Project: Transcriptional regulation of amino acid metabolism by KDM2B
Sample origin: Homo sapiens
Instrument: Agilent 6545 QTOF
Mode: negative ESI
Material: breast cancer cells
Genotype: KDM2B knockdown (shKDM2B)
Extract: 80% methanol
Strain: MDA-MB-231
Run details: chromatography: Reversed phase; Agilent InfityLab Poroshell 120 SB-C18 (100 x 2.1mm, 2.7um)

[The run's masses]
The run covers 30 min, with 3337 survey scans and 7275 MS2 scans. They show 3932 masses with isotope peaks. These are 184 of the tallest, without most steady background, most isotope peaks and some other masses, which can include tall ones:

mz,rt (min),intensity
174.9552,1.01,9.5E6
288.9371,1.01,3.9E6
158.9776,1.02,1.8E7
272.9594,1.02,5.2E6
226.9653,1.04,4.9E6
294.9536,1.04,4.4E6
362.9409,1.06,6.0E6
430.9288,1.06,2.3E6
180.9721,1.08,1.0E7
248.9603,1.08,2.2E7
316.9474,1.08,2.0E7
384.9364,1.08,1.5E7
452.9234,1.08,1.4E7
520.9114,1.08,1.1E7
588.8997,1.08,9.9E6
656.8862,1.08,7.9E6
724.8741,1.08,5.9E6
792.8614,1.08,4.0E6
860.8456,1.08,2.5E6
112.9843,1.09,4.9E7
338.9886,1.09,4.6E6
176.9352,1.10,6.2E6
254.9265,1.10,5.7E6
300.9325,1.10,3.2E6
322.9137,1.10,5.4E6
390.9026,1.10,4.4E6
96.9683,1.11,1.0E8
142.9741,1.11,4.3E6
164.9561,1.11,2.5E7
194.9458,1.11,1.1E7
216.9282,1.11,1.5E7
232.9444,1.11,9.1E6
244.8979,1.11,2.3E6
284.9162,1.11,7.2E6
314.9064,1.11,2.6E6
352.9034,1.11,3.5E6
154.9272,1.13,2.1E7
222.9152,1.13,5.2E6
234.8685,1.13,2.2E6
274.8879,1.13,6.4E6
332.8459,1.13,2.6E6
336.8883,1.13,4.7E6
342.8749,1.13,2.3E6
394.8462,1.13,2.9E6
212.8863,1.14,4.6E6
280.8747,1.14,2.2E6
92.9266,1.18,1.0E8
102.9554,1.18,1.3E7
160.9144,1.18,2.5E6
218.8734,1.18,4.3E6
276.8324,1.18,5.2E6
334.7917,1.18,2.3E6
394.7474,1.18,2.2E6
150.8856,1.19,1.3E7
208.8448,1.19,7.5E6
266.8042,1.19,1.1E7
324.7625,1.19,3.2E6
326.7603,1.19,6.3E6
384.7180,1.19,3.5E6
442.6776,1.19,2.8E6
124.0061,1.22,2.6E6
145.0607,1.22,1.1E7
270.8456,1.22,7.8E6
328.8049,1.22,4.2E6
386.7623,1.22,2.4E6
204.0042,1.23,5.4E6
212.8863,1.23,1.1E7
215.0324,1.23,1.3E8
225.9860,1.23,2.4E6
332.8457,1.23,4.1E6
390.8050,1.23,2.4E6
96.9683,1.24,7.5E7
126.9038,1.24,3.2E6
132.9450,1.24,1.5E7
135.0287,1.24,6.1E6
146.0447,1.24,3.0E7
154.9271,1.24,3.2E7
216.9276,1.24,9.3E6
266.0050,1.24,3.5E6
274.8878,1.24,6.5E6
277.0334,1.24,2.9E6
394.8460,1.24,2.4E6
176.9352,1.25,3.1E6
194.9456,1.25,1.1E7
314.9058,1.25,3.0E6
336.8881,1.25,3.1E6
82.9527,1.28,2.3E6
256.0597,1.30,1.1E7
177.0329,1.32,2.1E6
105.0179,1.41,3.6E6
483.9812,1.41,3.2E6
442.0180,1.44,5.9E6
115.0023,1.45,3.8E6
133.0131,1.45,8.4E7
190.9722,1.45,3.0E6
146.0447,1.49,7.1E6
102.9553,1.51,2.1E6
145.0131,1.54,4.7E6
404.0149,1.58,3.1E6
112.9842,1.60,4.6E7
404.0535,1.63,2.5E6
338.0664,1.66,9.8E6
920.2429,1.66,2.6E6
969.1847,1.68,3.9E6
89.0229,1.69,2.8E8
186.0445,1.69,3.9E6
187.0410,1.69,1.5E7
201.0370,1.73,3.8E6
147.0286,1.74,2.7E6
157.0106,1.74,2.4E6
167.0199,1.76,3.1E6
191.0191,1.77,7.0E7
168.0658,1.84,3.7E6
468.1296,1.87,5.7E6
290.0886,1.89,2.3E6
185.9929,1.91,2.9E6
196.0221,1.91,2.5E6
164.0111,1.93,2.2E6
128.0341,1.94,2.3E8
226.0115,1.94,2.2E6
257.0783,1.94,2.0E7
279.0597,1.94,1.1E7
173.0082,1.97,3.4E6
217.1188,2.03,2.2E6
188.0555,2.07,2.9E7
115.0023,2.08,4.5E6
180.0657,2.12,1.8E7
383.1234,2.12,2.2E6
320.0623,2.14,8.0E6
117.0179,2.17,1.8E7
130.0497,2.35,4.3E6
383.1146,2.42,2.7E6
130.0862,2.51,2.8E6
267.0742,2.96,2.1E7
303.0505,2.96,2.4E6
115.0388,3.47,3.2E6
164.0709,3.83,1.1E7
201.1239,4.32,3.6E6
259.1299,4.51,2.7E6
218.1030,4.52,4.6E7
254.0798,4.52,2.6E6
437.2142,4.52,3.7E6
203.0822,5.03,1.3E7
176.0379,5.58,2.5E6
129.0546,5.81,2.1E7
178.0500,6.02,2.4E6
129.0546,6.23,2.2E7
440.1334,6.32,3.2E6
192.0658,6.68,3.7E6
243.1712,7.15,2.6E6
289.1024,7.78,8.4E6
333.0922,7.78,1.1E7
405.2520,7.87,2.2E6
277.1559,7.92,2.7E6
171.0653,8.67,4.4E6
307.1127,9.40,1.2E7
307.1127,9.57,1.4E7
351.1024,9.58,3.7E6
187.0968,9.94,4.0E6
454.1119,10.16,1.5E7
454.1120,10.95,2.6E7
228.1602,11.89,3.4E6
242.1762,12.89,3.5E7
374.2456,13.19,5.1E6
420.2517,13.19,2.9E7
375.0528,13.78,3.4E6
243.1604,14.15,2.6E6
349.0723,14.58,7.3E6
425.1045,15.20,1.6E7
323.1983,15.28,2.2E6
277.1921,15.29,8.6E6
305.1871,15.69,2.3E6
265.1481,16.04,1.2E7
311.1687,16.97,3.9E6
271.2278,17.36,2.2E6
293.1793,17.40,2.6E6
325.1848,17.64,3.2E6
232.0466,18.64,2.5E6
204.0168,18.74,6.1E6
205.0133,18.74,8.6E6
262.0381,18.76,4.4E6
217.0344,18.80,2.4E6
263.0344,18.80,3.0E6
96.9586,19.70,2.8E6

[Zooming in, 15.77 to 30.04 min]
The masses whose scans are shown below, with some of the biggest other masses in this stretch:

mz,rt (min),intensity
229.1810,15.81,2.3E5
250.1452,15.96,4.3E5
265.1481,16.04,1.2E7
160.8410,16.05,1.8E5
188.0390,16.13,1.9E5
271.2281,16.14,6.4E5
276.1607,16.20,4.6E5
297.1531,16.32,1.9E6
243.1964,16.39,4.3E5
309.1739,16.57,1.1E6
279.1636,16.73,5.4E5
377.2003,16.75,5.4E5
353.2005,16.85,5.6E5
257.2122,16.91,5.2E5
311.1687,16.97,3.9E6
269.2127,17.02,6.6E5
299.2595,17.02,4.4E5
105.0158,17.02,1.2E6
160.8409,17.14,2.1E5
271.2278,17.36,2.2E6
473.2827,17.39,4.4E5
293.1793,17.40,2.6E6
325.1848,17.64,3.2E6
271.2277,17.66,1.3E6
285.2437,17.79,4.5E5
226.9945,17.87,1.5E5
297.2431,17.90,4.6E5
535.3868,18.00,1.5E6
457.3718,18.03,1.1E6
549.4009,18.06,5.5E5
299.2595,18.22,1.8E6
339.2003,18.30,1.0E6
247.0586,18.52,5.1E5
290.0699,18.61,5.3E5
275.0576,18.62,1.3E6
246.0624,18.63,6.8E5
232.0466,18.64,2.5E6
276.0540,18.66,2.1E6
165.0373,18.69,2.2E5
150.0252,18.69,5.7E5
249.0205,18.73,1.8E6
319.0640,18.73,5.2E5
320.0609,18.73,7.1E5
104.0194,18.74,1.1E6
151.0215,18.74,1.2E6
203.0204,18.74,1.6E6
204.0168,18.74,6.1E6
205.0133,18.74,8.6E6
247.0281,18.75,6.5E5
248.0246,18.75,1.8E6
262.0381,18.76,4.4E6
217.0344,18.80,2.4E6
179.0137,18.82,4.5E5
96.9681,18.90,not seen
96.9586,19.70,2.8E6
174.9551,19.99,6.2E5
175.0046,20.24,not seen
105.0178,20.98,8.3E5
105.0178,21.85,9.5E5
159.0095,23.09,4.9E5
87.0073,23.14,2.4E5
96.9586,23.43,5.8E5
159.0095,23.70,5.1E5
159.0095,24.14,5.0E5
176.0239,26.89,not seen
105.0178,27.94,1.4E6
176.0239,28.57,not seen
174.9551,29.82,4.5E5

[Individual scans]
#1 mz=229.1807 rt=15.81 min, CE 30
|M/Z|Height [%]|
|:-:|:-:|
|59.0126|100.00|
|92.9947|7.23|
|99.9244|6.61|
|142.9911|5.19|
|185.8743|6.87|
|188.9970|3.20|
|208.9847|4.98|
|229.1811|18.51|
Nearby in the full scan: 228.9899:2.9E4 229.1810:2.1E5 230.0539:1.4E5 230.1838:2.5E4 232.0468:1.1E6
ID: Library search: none. Ranked ion formulas (unconfirmed): C13H25O3-, score 0.53. The first would be C13H26O3 as [M-H]-.

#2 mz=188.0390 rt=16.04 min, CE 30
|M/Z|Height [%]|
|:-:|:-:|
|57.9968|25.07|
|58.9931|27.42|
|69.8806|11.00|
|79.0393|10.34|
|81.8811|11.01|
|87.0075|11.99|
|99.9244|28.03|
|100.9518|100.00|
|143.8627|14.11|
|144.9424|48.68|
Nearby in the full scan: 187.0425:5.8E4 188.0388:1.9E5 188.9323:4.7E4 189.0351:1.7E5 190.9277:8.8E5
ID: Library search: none. No confident formula.

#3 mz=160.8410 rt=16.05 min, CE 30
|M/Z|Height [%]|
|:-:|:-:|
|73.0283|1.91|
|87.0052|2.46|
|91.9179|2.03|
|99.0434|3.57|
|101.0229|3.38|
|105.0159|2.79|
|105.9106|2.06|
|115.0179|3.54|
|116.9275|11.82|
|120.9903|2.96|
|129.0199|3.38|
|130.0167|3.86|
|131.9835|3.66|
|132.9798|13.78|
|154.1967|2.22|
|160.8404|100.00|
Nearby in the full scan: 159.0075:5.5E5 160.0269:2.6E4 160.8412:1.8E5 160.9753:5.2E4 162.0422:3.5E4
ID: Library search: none. No confident formula.

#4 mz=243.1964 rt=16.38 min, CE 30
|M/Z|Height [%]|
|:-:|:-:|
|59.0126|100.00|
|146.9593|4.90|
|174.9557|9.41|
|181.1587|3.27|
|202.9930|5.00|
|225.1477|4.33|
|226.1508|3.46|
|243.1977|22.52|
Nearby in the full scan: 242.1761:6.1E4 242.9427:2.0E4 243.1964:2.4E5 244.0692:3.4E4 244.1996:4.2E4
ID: Tentatively hydroxytetradecanoate, CCCCCCCCCCCC(O)CC(=O)O or a related isomer (C14H28O3, [M-H]-). Estimated probability 0.66. Class: Fatty Acyls.
Annotated peaks: 59.0126: C2H3O2-

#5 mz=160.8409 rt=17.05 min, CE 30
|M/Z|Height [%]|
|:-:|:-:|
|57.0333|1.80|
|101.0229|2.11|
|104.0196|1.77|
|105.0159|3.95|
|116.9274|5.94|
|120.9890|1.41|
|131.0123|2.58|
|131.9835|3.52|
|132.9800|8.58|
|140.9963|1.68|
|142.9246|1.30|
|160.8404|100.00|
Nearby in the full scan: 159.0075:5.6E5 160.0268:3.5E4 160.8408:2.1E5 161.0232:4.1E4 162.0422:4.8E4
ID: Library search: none. No confident formula.

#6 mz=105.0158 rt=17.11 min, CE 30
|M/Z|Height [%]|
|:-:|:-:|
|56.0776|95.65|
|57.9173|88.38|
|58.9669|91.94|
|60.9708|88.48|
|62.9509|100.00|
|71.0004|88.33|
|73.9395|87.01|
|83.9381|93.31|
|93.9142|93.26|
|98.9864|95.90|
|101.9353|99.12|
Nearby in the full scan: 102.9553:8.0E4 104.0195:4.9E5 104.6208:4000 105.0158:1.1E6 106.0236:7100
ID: Reads as inorganic or metal-containing ion. Estimated probability 0.65.

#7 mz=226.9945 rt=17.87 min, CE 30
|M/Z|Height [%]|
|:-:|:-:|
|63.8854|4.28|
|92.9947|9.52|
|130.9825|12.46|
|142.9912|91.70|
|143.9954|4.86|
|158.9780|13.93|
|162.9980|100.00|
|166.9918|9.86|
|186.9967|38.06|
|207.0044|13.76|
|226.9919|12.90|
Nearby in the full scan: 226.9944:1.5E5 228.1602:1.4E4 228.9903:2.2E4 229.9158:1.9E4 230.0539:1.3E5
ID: Best ion formula, uncertain: C5H2F7O2-. This spectrum alone may not be enough to confirm it. Estimated probability 0.75.
Candidates for C5H3F7O2 [M-H]-, with the chance of each: 3,3,4,4,5,5,5-heptafluoropentanoic acid, O=C(O)CC(F)(F)C(F)(F)C(F)(F)F, p=0.30 | 3,4,4,4-tetrafluoro-3-(trifluoromethyl)butanoic acid, O=C(O)CC(F)(C(F)(F)F)C(F)(F)F, p=0.03 | other, p=0.67
Annotated peaks: 92.9947: C3F3- | 142.9912: C4F5- loss of CH2F2O2 | 162.9980: C4HF6- loss of CHFO2 | 166.9918: C3HF6O- loss of C2HFO | 226.9919: C5H2F7O2- precursor

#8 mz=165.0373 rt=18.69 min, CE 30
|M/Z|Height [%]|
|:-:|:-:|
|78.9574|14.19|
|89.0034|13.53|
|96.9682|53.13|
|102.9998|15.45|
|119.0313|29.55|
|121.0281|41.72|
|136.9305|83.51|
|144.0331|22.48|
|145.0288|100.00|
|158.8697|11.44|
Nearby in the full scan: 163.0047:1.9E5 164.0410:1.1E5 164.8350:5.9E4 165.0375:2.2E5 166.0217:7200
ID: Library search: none. No confident formula. Losses from the precursor: HF to 145.0288, CH2O2 to 119.0313.

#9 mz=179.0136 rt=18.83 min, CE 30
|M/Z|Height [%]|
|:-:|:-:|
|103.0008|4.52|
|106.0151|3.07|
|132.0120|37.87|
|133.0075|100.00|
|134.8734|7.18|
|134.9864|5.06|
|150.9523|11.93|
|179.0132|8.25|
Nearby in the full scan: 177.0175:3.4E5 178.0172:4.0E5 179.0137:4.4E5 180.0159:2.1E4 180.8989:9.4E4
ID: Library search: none. Ranked ion formulas (unconfirmed): C4H7N2O4S-, score 0.79. Assuming C4H7N2O4S-: peaks explained: 134.9864 C2H3N2O3S-, 133.0075 C3H5N2O2S-. Losses from the precursor: CH2O2 to 133.0075.

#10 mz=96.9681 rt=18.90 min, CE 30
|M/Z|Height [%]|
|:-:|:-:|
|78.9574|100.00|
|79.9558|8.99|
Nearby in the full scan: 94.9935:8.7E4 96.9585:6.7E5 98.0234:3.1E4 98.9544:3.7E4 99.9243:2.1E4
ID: Reads as inorganic or metal-containing ion. Estimated probability 0.65.

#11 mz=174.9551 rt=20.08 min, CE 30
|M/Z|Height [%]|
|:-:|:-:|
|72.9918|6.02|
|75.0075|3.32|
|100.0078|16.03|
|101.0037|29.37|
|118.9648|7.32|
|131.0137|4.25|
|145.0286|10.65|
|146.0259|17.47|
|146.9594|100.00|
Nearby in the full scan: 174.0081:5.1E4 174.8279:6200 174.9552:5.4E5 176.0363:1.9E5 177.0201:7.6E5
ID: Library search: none. No confident formula. Losses from the precursor: CO to 146.9594.

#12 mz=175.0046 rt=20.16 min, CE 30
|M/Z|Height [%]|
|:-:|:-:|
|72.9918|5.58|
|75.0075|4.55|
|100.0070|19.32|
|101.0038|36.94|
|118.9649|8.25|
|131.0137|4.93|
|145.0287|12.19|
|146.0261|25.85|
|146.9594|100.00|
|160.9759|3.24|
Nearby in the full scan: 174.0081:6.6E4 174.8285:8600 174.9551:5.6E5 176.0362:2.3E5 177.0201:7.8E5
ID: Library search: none. No confident formula. Losses from the precursor: C2H2O3 to 101.0038.

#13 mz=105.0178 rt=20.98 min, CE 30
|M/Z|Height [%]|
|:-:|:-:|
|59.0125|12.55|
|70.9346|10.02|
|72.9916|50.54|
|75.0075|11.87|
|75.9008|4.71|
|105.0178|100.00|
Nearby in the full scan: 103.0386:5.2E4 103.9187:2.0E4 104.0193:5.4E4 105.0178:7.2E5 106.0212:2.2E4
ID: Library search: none. No confident formula. Losses from the precursor: CH2O to 75.0075, CH4O to 72.9916, CH2O2 to 59.0125.

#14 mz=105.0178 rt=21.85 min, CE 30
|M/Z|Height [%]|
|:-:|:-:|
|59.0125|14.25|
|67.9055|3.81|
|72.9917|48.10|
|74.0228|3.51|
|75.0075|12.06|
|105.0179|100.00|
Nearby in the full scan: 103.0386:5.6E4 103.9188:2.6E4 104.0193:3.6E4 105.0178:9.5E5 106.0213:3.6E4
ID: Best ion formula, uncertain: C3H5O4-. Estimated probability 0.85.
Annotated peaks: 59.0125: C2H3O2- loss of CH2O2 | 72.9917: C2HO3- loss of CH4O | 75.0075: C2H3O3- loss of CH2O | 105.0179: C3H5O4- precursor

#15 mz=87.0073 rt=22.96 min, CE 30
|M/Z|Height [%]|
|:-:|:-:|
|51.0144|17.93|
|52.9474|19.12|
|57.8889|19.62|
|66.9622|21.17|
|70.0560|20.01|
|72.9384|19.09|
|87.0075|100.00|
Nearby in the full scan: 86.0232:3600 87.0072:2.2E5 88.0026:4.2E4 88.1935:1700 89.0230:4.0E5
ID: Reads as inorganic or metal-containing ion. Estimated probability 0.65.

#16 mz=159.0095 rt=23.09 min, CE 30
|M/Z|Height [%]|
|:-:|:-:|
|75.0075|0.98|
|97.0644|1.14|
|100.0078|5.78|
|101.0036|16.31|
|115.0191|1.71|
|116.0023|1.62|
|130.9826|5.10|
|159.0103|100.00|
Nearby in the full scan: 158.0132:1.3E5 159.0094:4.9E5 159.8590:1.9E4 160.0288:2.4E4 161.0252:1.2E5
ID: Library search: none. No confident formula. Losses from the precursor: CO2 to 115.0191.

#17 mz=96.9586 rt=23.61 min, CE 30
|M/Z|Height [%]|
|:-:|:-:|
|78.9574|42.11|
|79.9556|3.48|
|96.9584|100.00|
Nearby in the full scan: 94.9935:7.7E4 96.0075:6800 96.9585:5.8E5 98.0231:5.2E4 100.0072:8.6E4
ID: Reads as inorganic or metal-containing ion. Estimated probability 0.65.

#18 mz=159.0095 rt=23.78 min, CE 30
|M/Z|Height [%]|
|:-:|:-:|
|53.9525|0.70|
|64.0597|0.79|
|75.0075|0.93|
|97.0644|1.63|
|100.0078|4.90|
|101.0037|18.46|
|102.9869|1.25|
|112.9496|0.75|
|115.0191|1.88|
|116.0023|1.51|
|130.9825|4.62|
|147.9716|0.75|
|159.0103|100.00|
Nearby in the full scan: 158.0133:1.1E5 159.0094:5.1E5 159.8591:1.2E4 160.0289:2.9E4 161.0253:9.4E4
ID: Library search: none. No confident formula. Losses from the precursor: CO2 to 115.0191.

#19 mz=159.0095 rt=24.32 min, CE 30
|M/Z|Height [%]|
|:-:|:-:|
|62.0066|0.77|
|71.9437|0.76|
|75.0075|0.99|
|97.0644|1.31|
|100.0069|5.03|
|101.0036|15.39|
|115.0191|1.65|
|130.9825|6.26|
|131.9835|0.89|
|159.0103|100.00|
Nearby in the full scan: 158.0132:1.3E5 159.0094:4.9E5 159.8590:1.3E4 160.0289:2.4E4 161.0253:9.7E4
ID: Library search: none. No confident formula. Losses from the precursor: CO2 to 115.0191.

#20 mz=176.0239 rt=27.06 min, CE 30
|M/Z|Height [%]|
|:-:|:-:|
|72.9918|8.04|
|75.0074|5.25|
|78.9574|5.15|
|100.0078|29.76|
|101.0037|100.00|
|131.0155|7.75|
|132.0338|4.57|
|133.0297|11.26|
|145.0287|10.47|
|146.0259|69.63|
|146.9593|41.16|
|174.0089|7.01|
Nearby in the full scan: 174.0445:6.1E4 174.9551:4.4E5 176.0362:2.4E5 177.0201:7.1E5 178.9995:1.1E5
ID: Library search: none. No confident formula.

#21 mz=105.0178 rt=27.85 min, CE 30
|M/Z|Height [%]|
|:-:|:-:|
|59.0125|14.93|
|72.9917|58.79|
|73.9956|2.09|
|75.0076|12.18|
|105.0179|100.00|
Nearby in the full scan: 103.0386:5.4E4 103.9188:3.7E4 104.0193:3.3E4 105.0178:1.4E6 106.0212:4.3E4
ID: Best ion formula, uncertain: C3H5O4-. Estimated probability 0.85.
Annotated peaks: 59.0125: C2H3O2- loss of CH2O2 | 72.9917: C2HO3- loss of CH4O | 75.0076: C2H3O3- loss of CH2O | 105.0179: C3H5O4- precursor

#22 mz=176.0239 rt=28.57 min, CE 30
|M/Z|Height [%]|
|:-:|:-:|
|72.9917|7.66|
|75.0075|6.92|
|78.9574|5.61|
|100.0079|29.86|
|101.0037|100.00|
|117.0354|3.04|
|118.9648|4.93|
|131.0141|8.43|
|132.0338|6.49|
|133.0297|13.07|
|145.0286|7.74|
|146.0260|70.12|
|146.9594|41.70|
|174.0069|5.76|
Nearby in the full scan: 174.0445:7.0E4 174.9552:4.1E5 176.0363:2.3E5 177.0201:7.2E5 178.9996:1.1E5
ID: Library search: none. No confident formula.

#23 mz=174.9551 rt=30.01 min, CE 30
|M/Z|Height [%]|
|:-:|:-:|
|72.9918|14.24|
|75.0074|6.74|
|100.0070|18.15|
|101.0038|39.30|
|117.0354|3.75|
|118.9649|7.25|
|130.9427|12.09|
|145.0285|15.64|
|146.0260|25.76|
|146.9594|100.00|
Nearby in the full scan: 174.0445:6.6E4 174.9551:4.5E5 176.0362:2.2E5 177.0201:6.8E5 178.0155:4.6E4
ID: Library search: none. No confident formula. Losses from the precursor: CO to 146.9594.

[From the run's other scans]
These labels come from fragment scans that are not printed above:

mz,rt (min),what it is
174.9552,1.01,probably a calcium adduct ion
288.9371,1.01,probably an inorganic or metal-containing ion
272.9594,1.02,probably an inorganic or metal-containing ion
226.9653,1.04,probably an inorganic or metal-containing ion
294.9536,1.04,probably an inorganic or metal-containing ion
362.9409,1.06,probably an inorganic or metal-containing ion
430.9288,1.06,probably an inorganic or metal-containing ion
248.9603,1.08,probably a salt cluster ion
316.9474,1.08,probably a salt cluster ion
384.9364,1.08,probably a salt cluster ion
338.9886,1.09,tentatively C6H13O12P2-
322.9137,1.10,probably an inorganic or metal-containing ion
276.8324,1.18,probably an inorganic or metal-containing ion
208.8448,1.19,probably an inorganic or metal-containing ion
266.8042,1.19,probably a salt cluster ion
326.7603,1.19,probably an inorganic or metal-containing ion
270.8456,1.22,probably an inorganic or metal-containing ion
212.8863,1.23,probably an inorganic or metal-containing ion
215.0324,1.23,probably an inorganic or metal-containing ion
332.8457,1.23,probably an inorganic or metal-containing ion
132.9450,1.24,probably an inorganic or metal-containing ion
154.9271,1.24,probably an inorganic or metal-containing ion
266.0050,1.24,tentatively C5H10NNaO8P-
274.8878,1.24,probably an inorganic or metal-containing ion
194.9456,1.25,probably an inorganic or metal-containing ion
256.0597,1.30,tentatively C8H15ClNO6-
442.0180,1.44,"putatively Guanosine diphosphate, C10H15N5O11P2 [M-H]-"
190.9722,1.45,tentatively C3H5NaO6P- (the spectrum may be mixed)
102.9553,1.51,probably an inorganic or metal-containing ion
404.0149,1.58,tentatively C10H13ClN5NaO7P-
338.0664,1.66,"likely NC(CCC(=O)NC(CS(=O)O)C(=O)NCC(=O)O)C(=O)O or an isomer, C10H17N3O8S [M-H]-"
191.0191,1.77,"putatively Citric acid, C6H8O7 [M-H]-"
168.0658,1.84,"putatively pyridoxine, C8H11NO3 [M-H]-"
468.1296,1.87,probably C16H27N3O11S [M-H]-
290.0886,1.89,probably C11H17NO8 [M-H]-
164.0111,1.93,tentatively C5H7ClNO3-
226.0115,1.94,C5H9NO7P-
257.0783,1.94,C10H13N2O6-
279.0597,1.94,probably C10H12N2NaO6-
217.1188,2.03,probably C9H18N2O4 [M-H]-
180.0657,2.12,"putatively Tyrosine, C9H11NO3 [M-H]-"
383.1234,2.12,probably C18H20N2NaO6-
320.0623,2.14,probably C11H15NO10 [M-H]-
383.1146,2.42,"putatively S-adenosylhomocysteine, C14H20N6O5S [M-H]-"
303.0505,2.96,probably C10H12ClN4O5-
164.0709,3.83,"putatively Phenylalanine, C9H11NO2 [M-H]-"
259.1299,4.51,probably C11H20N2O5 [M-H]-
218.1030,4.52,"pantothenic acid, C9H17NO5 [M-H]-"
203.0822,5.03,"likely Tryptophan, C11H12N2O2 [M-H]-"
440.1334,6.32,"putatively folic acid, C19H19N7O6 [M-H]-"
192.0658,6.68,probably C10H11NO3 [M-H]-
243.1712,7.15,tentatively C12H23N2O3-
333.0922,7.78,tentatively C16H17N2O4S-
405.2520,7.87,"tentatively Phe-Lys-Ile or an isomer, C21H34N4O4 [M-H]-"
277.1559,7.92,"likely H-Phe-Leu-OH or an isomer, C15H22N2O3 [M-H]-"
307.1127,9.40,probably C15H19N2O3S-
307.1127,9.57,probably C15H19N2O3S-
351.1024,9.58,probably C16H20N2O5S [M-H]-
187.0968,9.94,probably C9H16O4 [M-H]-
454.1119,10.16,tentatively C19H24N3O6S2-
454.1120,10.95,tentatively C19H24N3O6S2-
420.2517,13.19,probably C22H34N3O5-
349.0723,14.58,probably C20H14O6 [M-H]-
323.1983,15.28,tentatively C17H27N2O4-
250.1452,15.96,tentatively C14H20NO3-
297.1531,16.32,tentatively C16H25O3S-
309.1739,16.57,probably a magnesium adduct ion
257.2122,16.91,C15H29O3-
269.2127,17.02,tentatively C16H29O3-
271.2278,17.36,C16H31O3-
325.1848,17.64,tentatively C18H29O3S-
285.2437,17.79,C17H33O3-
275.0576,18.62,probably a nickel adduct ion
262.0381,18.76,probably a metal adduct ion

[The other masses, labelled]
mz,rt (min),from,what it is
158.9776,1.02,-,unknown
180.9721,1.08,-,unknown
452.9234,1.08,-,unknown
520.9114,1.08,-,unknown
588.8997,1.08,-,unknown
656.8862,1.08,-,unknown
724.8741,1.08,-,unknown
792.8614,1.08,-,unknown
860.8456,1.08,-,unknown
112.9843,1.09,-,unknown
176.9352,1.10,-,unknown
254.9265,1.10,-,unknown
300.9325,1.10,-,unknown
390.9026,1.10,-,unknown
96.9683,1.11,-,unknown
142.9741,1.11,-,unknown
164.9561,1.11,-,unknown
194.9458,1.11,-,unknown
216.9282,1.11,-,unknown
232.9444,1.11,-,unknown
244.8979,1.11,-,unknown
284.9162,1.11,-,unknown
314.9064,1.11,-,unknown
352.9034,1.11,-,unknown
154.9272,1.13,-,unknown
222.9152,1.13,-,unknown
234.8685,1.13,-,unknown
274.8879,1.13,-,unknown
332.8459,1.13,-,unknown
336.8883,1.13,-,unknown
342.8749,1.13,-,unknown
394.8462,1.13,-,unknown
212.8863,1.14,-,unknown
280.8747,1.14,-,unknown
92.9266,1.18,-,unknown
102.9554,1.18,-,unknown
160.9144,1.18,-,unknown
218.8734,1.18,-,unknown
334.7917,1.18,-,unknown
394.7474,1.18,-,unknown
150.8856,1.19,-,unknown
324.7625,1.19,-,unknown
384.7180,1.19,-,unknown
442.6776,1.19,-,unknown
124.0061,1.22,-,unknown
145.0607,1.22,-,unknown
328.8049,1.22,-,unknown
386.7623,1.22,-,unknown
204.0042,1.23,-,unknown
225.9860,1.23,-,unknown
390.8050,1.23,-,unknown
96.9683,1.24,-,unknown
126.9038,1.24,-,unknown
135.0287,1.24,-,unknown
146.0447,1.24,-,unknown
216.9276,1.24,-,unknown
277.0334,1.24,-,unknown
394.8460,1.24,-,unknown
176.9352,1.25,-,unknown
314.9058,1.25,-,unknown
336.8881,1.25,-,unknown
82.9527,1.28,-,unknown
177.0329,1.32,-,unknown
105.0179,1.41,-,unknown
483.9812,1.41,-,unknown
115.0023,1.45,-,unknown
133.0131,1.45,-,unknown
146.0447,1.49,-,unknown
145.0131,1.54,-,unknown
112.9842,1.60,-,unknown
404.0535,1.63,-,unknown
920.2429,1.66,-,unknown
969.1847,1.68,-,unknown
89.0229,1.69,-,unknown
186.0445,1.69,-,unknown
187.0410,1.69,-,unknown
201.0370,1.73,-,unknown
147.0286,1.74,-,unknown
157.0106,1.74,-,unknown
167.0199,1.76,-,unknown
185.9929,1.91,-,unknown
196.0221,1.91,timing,probably [M-H+HCOONa]- of the molecule that gives 164.0111 (tentatively C5H7NO3)
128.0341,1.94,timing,probably [M-H]- of the molecule that gives 164.0111 (tentatively C5H7NO3)
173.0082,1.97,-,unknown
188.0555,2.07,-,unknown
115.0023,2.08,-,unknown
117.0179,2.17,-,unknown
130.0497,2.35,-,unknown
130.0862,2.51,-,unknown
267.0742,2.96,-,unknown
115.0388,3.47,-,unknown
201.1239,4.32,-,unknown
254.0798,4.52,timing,probably [M+Cl]- of the molecule that gives 218.1030 (pantothenic acid)
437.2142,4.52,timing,probably [2M-H]- of the molecule that gives 218.1030 (pantothenic acid)
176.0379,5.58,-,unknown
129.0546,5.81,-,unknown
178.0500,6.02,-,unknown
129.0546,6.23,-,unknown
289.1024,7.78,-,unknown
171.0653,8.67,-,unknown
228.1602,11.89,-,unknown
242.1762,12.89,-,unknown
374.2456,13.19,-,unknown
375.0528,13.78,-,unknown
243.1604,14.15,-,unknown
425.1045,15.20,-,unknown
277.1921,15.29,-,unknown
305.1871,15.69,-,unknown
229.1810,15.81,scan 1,unknown
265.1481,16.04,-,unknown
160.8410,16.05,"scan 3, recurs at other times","unknown (perhaps background, or a peak's tail)"
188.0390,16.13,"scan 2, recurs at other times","unknown (perhaps background, or a peak's tail)"
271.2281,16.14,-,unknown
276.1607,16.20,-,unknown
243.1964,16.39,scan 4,"tentatively hydroxytetradecanoate or an isomer, C14H28O3 [M-H]-"
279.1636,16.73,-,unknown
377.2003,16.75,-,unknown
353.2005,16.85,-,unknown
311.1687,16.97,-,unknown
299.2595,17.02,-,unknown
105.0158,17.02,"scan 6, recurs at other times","probably an inorganic or metal-containing ion (perhaps background, or a peak's tail)"
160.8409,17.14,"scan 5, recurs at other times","unknown (perhaps background, or a peak's tail)"
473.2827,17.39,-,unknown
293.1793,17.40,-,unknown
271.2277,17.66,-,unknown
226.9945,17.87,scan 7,tentatively C5H2F7O2-
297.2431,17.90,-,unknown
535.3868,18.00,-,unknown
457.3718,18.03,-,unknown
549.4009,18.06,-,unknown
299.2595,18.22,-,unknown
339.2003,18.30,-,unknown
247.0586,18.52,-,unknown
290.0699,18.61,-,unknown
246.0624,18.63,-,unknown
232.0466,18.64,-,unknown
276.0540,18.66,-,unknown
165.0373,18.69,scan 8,unknown
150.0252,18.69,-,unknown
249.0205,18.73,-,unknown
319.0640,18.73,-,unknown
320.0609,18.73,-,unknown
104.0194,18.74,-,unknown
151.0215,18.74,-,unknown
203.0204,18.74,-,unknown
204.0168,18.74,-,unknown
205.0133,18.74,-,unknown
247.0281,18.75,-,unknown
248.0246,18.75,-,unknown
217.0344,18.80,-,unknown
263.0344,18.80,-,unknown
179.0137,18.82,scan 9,unknown
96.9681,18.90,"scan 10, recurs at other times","probably an inorganic or metal-containing ion (not in the survey scan, so doubtful) (perhaps background, or a peak's tail)"
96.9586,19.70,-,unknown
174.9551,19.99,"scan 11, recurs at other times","unknown (perhaps background, or a peak's tail)"
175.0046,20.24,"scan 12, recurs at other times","unknown (perhaps background, or a peak's tail)"
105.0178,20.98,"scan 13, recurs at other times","unknown (perhaps background, or a peak's tail)"
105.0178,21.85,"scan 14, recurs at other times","tentatively C3H5O4- (perhaps background, or a peak's tail)"
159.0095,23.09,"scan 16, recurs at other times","unknown (perhaps background, or a peak's tail)"
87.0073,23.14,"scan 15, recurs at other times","probably an inorganic or metal-containing ion (perhaps background, or a peak's tail)"
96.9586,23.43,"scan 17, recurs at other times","probably an inorganic or metal-containing ion (perhaps background, or a peak's tail)"
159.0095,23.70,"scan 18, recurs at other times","unknown (perhaps background, or a peak's tail)"
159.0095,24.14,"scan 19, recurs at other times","unknown (perhaps background, or a peak's tail)"
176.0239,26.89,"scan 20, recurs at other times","unknown (perhaps background, or a peak's tail)"
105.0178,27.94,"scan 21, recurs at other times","tentatively C3H5O4- (perhaps background, or a peak's tail)"
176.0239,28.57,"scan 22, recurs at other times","unknown (perhaps background, or a peak's tail)"
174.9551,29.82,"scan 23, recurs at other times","unknown (perhaps background, or a peak's tail)"

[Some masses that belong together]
- At 1.93 min, 3 masses probably come from one molecule, C5H7NO3: 164.0111 [M+Cl]-, 128.0341 [M-H]- and 196.0221 [M-H+HCOONa]-.
- At 4.52 min, 3 masses probably come from one molecule, pantothenic acid (C9H17NO5): 218.1030 [M-H]-, 254.0798 [M+Cl]- and 437.2142 [2M-H]-.